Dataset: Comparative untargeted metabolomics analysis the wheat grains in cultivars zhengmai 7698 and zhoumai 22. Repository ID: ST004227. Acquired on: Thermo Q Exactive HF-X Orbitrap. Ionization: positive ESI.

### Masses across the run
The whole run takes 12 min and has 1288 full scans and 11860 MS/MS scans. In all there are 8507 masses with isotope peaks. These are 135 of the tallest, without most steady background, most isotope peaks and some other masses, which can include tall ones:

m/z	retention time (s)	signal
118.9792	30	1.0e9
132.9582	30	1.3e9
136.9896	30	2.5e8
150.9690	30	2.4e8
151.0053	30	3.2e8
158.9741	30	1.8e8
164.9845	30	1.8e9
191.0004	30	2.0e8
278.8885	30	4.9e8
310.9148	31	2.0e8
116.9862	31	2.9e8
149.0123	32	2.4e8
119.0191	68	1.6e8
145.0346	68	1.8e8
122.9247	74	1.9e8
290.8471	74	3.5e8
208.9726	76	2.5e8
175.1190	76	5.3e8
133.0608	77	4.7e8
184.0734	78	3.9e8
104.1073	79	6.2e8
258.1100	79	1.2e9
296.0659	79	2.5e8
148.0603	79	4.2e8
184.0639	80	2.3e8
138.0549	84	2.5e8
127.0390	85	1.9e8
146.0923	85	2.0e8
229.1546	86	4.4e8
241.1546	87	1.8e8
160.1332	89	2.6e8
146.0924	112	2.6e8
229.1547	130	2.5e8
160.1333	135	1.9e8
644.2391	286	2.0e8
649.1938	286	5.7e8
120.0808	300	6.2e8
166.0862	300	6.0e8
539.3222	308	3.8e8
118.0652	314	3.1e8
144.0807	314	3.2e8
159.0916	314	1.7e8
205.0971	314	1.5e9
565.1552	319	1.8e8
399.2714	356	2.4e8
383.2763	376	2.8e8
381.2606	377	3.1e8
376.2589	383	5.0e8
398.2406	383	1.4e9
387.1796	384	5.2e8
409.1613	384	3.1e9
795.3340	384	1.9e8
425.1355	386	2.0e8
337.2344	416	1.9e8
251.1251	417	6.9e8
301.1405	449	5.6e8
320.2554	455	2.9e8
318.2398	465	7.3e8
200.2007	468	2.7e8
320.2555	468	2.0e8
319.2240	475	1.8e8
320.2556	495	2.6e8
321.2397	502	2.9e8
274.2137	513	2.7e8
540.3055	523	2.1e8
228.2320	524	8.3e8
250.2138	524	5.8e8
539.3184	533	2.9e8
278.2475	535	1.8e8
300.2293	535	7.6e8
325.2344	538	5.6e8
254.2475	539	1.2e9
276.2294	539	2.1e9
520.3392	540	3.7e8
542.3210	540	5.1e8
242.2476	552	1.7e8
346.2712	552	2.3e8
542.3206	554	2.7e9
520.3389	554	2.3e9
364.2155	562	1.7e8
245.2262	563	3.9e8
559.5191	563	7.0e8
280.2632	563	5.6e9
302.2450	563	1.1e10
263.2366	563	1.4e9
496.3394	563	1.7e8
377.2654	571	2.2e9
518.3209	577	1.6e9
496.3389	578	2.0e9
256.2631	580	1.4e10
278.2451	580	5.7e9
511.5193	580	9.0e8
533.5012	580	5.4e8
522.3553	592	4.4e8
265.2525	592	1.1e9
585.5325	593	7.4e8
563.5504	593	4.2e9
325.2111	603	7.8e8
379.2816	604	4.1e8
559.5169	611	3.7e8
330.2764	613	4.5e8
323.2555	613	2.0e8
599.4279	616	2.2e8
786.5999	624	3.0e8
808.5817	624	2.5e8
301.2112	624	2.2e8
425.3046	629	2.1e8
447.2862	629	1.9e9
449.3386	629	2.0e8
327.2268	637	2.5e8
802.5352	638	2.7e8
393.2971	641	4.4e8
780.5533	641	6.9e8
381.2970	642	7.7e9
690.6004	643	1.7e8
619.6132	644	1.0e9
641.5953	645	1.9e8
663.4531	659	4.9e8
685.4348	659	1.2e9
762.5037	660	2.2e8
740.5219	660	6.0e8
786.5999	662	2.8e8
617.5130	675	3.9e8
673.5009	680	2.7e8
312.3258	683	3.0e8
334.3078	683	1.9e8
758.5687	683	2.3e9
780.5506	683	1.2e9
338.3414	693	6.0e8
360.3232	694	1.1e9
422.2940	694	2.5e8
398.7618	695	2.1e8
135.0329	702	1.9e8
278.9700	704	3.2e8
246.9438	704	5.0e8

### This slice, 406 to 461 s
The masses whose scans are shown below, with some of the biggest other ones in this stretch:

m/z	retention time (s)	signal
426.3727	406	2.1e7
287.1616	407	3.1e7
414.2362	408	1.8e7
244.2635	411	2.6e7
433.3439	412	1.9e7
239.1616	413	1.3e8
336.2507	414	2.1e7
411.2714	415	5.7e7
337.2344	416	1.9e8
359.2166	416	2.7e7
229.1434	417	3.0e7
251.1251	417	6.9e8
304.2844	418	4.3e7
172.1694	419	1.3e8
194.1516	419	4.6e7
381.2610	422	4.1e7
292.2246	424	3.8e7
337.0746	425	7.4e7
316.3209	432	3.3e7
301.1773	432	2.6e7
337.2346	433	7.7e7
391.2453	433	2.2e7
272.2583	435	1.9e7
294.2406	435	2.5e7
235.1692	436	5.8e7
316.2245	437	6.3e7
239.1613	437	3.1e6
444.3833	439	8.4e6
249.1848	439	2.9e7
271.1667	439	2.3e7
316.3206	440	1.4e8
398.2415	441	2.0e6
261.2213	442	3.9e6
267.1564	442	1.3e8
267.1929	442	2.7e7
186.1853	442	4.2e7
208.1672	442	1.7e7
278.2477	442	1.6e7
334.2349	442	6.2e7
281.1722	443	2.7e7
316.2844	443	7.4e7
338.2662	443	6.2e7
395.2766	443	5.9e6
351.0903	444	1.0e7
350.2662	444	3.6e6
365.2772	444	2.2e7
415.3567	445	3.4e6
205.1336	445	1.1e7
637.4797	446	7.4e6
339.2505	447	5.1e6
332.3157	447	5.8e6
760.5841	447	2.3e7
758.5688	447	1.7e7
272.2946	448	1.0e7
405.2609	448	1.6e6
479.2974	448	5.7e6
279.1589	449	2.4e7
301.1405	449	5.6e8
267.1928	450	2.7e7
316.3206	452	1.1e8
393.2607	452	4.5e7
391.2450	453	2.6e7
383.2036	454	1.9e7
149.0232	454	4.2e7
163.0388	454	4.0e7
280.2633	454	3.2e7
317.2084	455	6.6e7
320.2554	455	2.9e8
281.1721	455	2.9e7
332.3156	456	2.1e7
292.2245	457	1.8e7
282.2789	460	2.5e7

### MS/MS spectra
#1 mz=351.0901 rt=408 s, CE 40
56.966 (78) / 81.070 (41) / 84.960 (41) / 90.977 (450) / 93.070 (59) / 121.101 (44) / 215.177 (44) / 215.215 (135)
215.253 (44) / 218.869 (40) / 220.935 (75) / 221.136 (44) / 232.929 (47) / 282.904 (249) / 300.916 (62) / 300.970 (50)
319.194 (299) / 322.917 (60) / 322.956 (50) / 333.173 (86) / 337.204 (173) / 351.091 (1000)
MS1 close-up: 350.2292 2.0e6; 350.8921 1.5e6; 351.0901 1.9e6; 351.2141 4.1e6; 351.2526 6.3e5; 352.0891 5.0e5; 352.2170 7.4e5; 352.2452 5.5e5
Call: Fragments with one fitting formula: 121.101 C9H13+, 93.070 C7H9+, 81.070 C6H9+. No confident formula. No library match. The spectrum may be mixed.

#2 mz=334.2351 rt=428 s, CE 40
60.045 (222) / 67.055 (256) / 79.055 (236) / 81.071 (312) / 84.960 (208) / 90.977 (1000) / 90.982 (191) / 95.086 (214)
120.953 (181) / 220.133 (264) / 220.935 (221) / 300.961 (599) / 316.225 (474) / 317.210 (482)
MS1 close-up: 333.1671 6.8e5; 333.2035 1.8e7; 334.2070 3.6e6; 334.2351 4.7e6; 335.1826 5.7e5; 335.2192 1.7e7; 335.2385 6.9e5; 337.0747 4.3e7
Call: Precursor loses NH3 to 317.210, H2O to 316.225. Fragments with one fitting formula: 95.086 C7H11+, 81.071 C6H9+, 79.055 C6H7+, 67.055 C5H7+, 60.045 C2H6NO+. No confident formula. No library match.

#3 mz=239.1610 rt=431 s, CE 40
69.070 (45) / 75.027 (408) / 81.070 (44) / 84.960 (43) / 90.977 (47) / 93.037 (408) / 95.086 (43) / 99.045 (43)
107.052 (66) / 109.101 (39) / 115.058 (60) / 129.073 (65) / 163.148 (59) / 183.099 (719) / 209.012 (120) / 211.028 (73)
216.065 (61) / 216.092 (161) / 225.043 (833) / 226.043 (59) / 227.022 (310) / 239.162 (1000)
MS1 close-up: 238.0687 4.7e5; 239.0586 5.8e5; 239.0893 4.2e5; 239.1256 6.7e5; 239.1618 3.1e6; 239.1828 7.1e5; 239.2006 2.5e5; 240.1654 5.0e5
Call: Reads as siloxane background ion. A better scan would help confirm this.

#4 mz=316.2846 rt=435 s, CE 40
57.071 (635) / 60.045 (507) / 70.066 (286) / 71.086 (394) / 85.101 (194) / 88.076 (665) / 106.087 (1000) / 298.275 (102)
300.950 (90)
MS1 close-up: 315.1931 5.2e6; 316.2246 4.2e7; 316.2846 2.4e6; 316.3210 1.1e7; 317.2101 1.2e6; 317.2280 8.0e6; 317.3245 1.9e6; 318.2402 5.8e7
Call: Composition C18H38NO3+; not identified further.
Peak assignments: 298.275 C18H36NO2+; 106.087 C4H12NO2+; 88.076 C4H10NO+; 85.101 C6H13+; 71.086 C5H11+; 70.066 C4H8N+; 60.045 C2H6NO+; 57.071 C4H9+
Ranked candidates for C18H37NO3 [M+H]+: N,N-bis(2-hydroxyethyl)tetradecanamide, CCCCCCCCCCCCCC(=O)N(CCO)CCO: 0.25; none of these: 0.75

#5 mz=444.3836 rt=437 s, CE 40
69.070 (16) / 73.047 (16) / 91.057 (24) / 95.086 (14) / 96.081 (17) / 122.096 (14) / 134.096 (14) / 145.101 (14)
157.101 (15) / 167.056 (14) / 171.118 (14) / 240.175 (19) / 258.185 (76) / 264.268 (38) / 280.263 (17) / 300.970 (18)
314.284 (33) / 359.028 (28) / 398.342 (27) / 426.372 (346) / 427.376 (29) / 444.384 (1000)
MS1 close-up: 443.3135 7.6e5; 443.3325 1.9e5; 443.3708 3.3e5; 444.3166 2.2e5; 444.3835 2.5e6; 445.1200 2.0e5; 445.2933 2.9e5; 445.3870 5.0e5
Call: Tentative composition C29H50NO2+.
Peak assignments: 444.384 C29H50NO2+ precursor; 426.372 C29H48NO+; 398.342 C27H44NO+; 314.284 C22H36N+; 264.268 C18H34N+; 258.185 C17H24NO+; 240.175 C17H22N+; 171.118 C13H15+; 157.101 C12H13+; 145.101 C11H13+; 134.096 C9H12N+; 122.096 C8H12N+; 96.081 C6H10N+; 69.070 C5H9+

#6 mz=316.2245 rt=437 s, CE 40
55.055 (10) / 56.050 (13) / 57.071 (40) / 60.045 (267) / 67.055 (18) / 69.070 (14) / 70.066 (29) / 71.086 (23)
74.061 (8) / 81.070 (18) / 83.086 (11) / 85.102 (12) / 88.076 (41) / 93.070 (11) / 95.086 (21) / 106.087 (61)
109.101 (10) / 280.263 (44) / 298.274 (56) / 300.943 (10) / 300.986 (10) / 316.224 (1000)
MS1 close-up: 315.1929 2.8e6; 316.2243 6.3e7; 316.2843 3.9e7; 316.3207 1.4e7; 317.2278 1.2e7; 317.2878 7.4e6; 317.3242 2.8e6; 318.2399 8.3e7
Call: Composition C18H31NNaO2+; not identified further. Another ion of the same compound would help confirm this.
Peak assignments: 316.224 C18H31NNaO2+ precursor; 106.087 C4H12NO2+; 95.086 C7H11+; 93.070 C7H9+; 88.076 C4H10NO+; 85.102 C6H13+; 83.086 C6H11+; 81.070 C6H9+; 71.086 C5H11+; 70.066 C4H8N+; 69.070 C5H9+; 67.055 C5H7+; 60.045 C2H6NO+; 57.071 C4H9+; 56.050 C3H6N+

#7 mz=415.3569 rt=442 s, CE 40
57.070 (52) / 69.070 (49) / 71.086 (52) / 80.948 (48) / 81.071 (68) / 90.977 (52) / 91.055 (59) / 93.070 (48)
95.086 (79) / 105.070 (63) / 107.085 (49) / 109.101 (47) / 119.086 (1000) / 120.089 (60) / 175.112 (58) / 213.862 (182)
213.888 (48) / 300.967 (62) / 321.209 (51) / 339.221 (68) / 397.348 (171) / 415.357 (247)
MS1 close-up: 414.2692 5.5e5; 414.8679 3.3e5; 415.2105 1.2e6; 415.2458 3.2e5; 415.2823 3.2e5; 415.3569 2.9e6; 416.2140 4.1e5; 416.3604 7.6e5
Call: Composition C28H47O2+; not identified further.
Peak assignments: 415.357 C28H47O2+ precursor; 397.348 C28H45O+; 175.112 C12H15O+; 119.086 C9H11+; 109.101 C8H13+; 107.085 C8H11+; 105.070 C8H9+; 95.086 C7H11+; 93.070 C7H9+; 91.055 C7H7+; 81.071 C6H9+; 71.086 C5H11+; 69.070 C5H9+; 57.070 C4H9+

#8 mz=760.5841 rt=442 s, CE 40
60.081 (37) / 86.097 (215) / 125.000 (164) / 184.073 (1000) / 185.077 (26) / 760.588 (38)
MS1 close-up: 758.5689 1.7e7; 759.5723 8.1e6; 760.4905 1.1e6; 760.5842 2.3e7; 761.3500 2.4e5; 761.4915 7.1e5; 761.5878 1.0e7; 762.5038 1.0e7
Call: phosphatidylcholine; PC 34:1; C42H82NO8P; [M+H]+. Sum composition; the individual chains are not resolved.
Peak assignments: 760.588 C42H83NO8P+ precursor; 184.073 C5H15NO4P+; 125.000 C2H6O4P+; 86.097 C5H12N+

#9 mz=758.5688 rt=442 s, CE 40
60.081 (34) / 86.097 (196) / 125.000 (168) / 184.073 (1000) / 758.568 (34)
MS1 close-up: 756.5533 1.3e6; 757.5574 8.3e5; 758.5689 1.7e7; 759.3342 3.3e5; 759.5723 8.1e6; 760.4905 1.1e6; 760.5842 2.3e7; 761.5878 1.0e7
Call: Fragments are those of a phosphatidylcholine. Mass fits PC 34:2, C42H80NO8P, as [M+H]+.
Peak assignments: 758.568 C42H81NO8P+ precursor; 184.073 C5H15NO4P+; 125.000 C2H6O4P+; 86.097 C5H12N+

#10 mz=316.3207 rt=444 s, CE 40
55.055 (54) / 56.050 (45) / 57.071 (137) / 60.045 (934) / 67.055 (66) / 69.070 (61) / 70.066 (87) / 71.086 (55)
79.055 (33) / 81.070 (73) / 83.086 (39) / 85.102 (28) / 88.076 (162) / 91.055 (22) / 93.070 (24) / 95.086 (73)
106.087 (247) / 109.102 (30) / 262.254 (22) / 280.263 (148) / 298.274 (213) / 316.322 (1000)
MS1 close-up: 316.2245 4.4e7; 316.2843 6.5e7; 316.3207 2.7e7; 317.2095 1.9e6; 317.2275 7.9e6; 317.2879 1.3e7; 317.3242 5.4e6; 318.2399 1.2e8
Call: Composition C19H42NO2+; not identified further.
Peak assignments: 316.322 C19H42NO2+ precursor; 95.086 C7H11+; 83.086 C6H11+; 81.070 C6H9+; 71.086 C5H11+; 69.070 C5H9+; 67.055 C5H7+; 57.071 C4H9+; 55.055 C4H7+

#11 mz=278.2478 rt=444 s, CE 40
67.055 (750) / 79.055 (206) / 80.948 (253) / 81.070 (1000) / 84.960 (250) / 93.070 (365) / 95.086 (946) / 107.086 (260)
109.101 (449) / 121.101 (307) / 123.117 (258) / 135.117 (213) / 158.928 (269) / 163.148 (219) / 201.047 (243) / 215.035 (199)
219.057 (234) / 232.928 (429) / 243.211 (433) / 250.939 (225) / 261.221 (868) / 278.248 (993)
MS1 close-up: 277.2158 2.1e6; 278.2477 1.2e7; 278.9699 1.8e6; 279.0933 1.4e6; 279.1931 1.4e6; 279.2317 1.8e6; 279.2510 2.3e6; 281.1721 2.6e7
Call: Composition C18H32NO+; not identified further.
Peak assignments: 278.248 C18H32NO+ precursor; 261.221 C18H29O+; 243.211 C18H27+; 163.148 C12H19+; 135.117 C10H15+; 123.117 C9H15+; 121.101 C9H13+; 109.101 C8H13+; 107.086 C8H11+; 95.086 C7H11+; 93.070 C7H9+; 81.070 C6H9+; 79.055 C6H7+; 67.055 C5H7+

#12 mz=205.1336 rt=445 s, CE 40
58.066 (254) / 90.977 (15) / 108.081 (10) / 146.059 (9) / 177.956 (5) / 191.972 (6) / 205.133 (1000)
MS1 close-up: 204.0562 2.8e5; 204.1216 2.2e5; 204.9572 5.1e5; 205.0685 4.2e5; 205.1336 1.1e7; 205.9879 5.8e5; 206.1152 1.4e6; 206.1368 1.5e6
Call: Likely formula C12H16N2O ([M+H]+, ion C12H17N2O+).
Peak assignments: 205.133 C12H17N2O+ precursor; 58.066 C3H8N+
Ranked candidates for C12H16N2O [M+H]+: N-Methylcytisine, CN1CC2CC(C1)c1cccc(=O)n1C2: 0.49; none of these: 0.51

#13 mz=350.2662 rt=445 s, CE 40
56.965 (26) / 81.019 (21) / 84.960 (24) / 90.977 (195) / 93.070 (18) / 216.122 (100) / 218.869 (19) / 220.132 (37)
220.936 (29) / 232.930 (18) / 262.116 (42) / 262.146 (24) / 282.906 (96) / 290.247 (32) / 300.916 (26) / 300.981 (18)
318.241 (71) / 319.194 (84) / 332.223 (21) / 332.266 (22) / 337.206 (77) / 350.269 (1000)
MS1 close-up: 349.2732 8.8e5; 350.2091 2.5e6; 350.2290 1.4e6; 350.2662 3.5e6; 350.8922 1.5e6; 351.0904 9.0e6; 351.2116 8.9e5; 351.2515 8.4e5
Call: Tentative composition C19H37NNaO3+. Another ion of the same compound would help confirm this. The spectrum may be mixed.

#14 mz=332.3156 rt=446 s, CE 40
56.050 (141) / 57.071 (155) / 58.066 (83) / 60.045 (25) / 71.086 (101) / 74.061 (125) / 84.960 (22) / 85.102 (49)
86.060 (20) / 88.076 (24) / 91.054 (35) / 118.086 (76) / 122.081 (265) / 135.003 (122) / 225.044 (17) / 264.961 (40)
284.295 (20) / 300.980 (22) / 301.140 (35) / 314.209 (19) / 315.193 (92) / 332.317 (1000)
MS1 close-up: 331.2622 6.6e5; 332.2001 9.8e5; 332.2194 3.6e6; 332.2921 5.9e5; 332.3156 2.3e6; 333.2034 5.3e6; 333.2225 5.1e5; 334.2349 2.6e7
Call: Composition C19H42NO3+; not identified further.
Peak assignments: 332.317 C19H42NO3+ precursor; 284.295 C18H38NO+; 122.081 C4H12NO3+; 118.086 C5H12NO2+; 91.054 C7H7+; 88.076 C4H10NO+; 86.060 C4H8NO+; 85.102 C6H13+; 74.061 C3H8NO+; 71.086 C5H11+; 60.045 C2H6NO+; 58.066 C3H8N+; 57.071 C4H9+; 56.050 C3H6N+
Ranked candidates for C19H42NO3 [M]+: CCCCCCCCCCCCCCC[N+](O)(CCO)CCO (in silico): 0.15; none of these: 0.85

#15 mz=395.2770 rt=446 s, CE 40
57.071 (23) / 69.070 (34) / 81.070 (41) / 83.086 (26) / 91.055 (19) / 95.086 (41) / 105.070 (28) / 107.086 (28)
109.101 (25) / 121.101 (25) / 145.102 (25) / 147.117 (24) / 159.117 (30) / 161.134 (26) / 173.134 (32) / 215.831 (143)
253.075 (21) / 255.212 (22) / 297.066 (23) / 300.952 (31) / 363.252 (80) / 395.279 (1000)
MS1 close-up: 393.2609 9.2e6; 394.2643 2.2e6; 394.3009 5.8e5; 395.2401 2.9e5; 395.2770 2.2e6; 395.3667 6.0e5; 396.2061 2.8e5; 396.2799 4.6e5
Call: Precursor loses CH4O to 363.252. Fragments with one fitting formula: 173.134 C13H17+, 161.134 C12H17+, 159.117 C12H15+, 147.117 C11H15+, 145.102 C11H13+, 121.101 C9H13+, 109.101 C8H13+, 107.086 C8H11+, 105.070 C8H9+, 95.086 C7H11+, 91.055 C7H7+, 83.086 C6H11+, 81.070 C6H9+, 69.070 C5H9+, 57.071 C4H9+. No confident formula. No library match.

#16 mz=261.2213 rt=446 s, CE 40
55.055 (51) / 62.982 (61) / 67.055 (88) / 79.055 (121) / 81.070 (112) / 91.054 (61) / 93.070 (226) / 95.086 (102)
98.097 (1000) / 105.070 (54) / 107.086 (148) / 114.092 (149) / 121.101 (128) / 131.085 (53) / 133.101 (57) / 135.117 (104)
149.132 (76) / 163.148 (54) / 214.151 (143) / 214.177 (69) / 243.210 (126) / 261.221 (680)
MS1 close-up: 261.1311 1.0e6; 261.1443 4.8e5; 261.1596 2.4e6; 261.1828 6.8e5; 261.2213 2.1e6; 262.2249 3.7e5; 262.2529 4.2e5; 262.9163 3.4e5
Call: Composition C18H29O+; not identified further. The spectrum may be mixed.

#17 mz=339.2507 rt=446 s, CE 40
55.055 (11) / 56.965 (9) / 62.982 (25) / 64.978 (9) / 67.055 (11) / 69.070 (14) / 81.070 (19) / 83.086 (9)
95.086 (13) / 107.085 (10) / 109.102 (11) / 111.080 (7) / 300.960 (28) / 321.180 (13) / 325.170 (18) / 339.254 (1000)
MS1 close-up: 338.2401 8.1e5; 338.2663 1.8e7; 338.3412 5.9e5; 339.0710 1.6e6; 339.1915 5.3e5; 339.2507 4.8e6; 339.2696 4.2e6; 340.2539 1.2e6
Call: Tentative composition C20H35O4+. The spectrum may be mixed.

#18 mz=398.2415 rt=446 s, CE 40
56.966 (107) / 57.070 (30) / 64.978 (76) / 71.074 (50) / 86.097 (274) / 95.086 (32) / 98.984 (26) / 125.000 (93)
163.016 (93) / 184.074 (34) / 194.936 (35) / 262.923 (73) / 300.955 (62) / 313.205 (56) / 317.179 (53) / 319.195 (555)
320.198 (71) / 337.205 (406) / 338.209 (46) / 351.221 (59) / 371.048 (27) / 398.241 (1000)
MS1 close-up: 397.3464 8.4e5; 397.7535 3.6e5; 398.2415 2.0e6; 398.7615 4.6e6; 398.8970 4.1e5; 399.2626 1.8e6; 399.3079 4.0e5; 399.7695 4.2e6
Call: Fragments with one fitting formula: 95.086 C7H11+, 86.097 C5H12N+, 57.070 C4H9+. No confident formula. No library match. The spectrum may be mixed.

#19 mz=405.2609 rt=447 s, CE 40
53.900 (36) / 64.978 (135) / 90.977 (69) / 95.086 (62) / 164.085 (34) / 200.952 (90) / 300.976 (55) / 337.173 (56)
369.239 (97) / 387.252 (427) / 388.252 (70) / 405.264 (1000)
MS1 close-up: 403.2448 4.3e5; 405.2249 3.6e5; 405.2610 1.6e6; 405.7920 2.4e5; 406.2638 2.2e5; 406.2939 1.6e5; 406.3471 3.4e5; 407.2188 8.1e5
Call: Likely formula C22H38O5 ([M+Na]+, ion C22H38NaO5+).
Peak assignments: 405.264 C22H38NaO5+ precursor; 387.252 C22H36NaO4+; 95.086 C7H11+
Ranked candidates for C22H38O5 [M+Na]+: misoprostol, CCCCC(C)(O)CC=CC1C(O)CC(=O)C1CCCCCCC(=O)OC: 0.26; 16,16-dimethyl Prostaglandin E1, CCCCC(C)(C)C(O)C=CC1C(O)CC(=O)C1CCCCCCC(=O)O: 0.09; CC=C1CC(O)C(C=CC(O)CCCC(C)O)C1CCCCCCC(=O)O: 0.07; 1a,1b-dihomo Prostaglandin E1, CCCCCC(O)C=CC1C(O)CC(=O)C1CCCCCCCCC(=O)O: 0.06; none of these: 0.52

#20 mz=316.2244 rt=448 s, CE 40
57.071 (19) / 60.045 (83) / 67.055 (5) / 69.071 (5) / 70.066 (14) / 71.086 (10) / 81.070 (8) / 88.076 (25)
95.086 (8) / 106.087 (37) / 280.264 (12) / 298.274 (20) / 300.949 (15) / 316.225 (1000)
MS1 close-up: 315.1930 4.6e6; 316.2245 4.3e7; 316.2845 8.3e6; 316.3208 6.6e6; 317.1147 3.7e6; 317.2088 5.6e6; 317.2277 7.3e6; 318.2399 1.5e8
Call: Composition C18H31NNaO2+; not identified further. Another ion of the same compound would help confirm this.
Peak assignments: 316.225 C18H31NNaO2+ precursor; 106.087 C4H12NO2+; 95.086 C7H11+; 88.076 C4H10NO+; 81.070 C6H9+; 71.086 C5H11+; 70.066 C4H8N+; 69.071 C5H9+; 67.055 C5H7+; 60.045 C2H6NO+; 57.071 C4H9+

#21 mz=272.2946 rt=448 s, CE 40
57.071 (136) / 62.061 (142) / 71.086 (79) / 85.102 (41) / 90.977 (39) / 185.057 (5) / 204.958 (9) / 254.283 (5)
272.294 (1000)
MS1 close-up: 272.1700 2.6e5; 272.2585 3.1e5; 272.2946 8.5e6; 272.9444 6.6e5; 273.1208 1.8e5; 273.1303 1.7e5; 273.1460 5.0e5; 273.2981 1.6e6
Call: Likely formula C17H37NO ([M+H]+, ion C17H38NO+).
Peak assignments: 272.294 C17H38NO+ precursor; 85.102 C6H13+; 71.086 C5H11+; 62.061 C2H8NO+; 57.071 C4H9+
Ranked candidates for C17H37NO [M+H]+: CCCCCCCCCCCCCC(C)NCCO (in silico): 0.12; 2-pentadecoxyethanamine, CCCCCCCCCCCCCCCOCCN: 0.10; none of these: 0.78

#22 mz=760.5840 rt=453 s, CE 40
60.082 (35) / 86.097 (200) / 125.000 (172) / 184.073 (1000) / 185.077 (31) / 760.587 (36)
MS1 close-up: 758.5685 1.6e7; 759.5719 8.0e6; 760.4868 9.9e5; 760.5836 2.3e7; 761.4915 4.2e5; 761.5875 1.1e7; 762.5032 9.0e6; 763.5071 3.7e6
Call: Level 3: PC 34:1 | C42H82NO8P | [M+H]+.
Peak assignments: 760.587 C42H83NO8P+ precursor; 184.073 C5H15NO4P+; 125.000 C2H6O4P+; 86.097 C5H12N+

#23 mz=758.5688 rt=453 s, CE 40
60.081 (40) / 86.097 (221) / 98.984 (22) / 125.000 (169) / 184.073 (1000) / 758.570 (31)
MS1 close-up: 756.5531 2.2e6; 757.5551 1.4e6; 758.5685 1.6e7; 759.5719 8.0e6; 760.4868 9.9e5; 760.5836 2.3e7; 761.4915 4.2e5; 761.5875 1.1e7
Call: PC 34:2, C42H80NO8P, [M+H]+; phosphatidylcholine by its class-specific fragments.
Peak assignments: 758.570 C42H81NO8P+ precursor; 184.073 C5H15NO4P+; 125.000 C2H6O4P+; 86.097 C5H12N+

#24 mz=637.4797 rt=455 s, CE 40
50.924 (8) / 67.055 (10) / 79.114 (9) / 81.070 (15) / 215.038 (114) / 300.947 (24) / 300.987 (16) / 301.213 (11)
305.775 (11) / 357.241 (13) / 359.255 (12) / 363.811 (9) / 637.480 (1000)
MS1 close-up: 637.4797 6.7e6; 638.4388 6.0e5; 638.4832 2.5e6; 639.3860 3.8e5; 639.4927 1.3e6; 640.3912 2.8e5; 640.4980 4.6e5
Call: Fragments with one fitting formula: 81.070 C6H9+, 67.055 C5H7+. No confident formula. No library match.

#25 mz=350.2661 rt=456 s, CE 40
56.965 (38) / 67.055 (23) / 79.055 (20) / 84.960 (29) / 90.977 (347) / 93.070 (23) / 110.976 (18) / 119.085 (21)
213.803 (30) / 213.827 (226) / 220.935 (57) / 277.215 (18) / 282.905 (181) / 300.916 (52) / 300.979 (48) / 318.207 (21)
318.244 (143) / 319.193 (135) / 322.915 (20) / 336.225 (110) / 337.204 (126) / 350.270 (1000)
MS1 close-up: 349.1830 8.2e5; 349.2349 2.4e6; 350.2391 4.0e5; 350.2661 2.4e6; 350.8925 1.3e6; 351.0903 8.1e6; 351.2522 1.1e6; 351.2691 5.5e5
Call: Fragments with one fitting formula: 119.085 C9H11+, 93.070 C7H9+, 79.055 C6H7+, 67.055 C5H7+. No confident formula. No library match.

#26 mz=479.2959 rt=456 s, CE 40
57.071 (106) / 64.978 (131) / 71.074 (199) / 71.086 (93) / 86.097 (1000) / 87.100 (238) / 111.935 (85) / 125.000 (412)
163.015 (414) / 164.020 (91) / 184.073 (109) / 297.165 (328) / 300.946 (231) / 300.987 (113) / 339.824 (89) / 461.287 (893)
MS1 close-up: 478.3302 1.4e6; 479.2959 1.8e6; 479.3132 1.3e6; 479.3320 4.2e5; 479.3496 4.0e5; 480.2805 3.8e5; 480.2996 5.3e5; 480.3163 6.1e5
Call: Precursor loses H2O to 461.287. Fragments with one fitting formula: 86.097 C5H12N+, 71.086 C5H11+, 57.071 C4H9+. No confident formula. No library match. The spectrum may be mixed.

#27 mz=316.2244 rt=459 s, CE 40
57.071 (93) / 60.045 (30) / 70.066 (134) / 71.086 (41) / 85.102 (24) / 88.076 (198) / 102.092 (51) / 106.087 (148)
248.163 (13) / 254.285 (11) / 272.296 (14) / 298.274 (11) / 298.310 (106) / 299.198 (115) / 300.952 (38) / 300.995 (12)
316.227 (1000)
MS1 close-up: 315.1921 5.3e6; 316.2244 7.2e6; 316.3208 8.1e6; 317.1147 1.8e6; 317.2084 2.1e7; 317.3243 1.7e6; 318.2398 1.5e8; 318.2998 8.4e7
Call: Composition C18H31NNaO2+; not identified further. Another ion of the same compound would help confirm this.
Peak assignments: 316.227 C18H31NNaO2+ precursor; 299.198 C18H28NaO2+; 248.163 C13H23NNaO2+; 106.087 C4H12NO2+; 102.092 C5H12NO+; 88.076 C4H10NO+; 85.102 C6H13+; 71.086 C5H11+; 70.066 C4H8N+; 60.045 C2H6NO+; 57.071 C4H9+

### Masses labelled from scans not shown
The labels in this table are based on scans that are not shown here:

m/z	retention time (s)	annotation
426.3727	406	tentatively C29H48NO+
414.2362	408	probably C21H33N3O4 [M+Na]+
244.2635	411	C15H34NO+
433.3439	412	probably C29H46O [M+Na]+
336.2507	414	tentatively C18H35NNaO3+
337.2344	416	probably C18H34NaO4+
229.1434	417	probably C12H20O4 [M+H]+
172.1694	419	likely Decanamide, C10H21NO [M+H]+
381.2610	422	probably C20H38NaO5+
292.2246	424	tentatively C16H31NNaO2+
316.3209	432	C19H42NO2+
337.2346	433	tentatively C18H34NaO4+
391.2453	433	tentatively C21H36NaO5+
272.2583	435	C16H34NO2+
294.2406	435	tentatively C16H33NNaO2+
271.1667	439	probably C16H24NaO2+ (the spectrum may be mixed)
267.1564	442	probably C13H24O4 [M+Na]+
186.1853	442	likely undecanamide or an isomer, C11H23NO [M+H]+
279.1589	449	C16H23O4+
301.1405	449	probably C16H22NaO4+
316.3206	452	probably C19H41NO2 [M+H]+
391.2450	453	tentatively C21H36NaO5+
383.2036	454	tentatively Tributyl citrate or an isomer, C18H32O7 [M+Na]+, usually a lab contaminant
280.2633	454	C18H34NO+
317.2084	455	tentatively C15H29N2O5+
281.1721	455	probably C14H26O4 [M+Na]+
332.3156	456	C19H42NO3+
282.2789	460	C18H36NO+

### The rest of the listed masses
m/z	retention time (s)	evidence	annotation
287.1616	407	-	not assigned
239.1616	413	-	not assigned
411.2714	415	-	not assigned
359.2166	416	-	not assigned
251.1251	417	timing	probably [M+Na]+ of the molecule that gives 229.1434 (C12H20O4)
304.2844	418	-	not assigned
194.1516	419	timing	probably [M+Na]+ of the molecule that gives 172.1694 (likely Decanamide)
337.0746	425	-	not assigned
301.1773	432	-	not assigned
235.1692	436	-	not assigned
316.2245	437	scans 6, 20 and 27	probably C18H31NNaO2+
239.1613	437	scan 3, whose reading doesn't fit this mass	not assigned
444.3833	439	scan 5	tentatively C29H50NO2+
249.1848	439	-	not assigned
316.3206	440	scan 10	C19H42NO2+
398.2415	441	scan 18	not assigned
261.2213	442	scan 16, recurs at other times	probably C18H29O+ (the spectrum may be mixed) (perhaps background, or a peak's tail)
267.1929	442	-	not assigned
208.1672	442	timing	probably [M+Na]+ of the molecule that gives 186.1853 (likely undecanamide or an isomer)
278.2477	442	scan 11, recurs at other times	C18H32NO+ (perhaps background, or a peak's tail)
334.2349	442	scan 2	not assigned
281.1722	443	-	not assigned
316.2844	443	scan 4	C18H38NO3+
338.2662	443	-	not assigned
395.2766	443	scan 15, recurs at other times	not assigned (perhaps background, or a peak's tail)
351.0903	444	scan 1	not assigned
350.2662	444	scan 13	tentatively C19H37NNaO3+ (the spectrum may be mixed)
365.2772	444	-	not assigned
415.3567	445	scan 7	C28H47O2+
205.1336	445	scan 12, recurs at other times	probably C12H16N2O [M+H]+ (perhaps background, or a peak's tail)
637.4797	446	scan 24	not assigned
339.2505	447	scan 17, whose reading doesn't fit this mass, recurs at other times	not assigned (perhaps background, or a peak's tail)
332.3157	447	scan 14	C19H42NO3+
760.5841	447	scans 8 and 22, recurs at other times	PC 34:1, C42H82NO8P [M+H]+ (perhaps background, or a peak's tail)
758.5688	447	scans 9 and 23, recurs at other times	PC 34:2, C42H80NO8P [M+H]+ (perhaps background, or a peak's tail)
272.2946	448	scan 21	probably C17H37NO [M+H]+
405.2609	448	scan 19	probably C22H38O5 [M+Na]+
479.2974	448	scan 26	not assigned
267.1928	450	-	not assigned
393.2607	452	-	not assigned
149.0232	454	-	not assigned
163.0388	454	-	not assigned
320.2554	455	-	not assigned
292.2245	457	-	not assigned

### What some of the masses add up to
- At 417 s, 2 masses probably come from one molecule, C12H20O4: 229.1434 [M+H]+ and 251.1251 [M+Na]+.
- At 419 s, 2 masses probably come from one molecule, likely Decanamide (C10H21NO): 172.1694 [M+H]+ and 194.1516 [M+Na]+.
- At 442 s, 2 masses probably come from one molecule, likely undecanamide or an isomer (C11H23NO): 186.1853 [M+H]+ and 208.1672 [M+Na]+.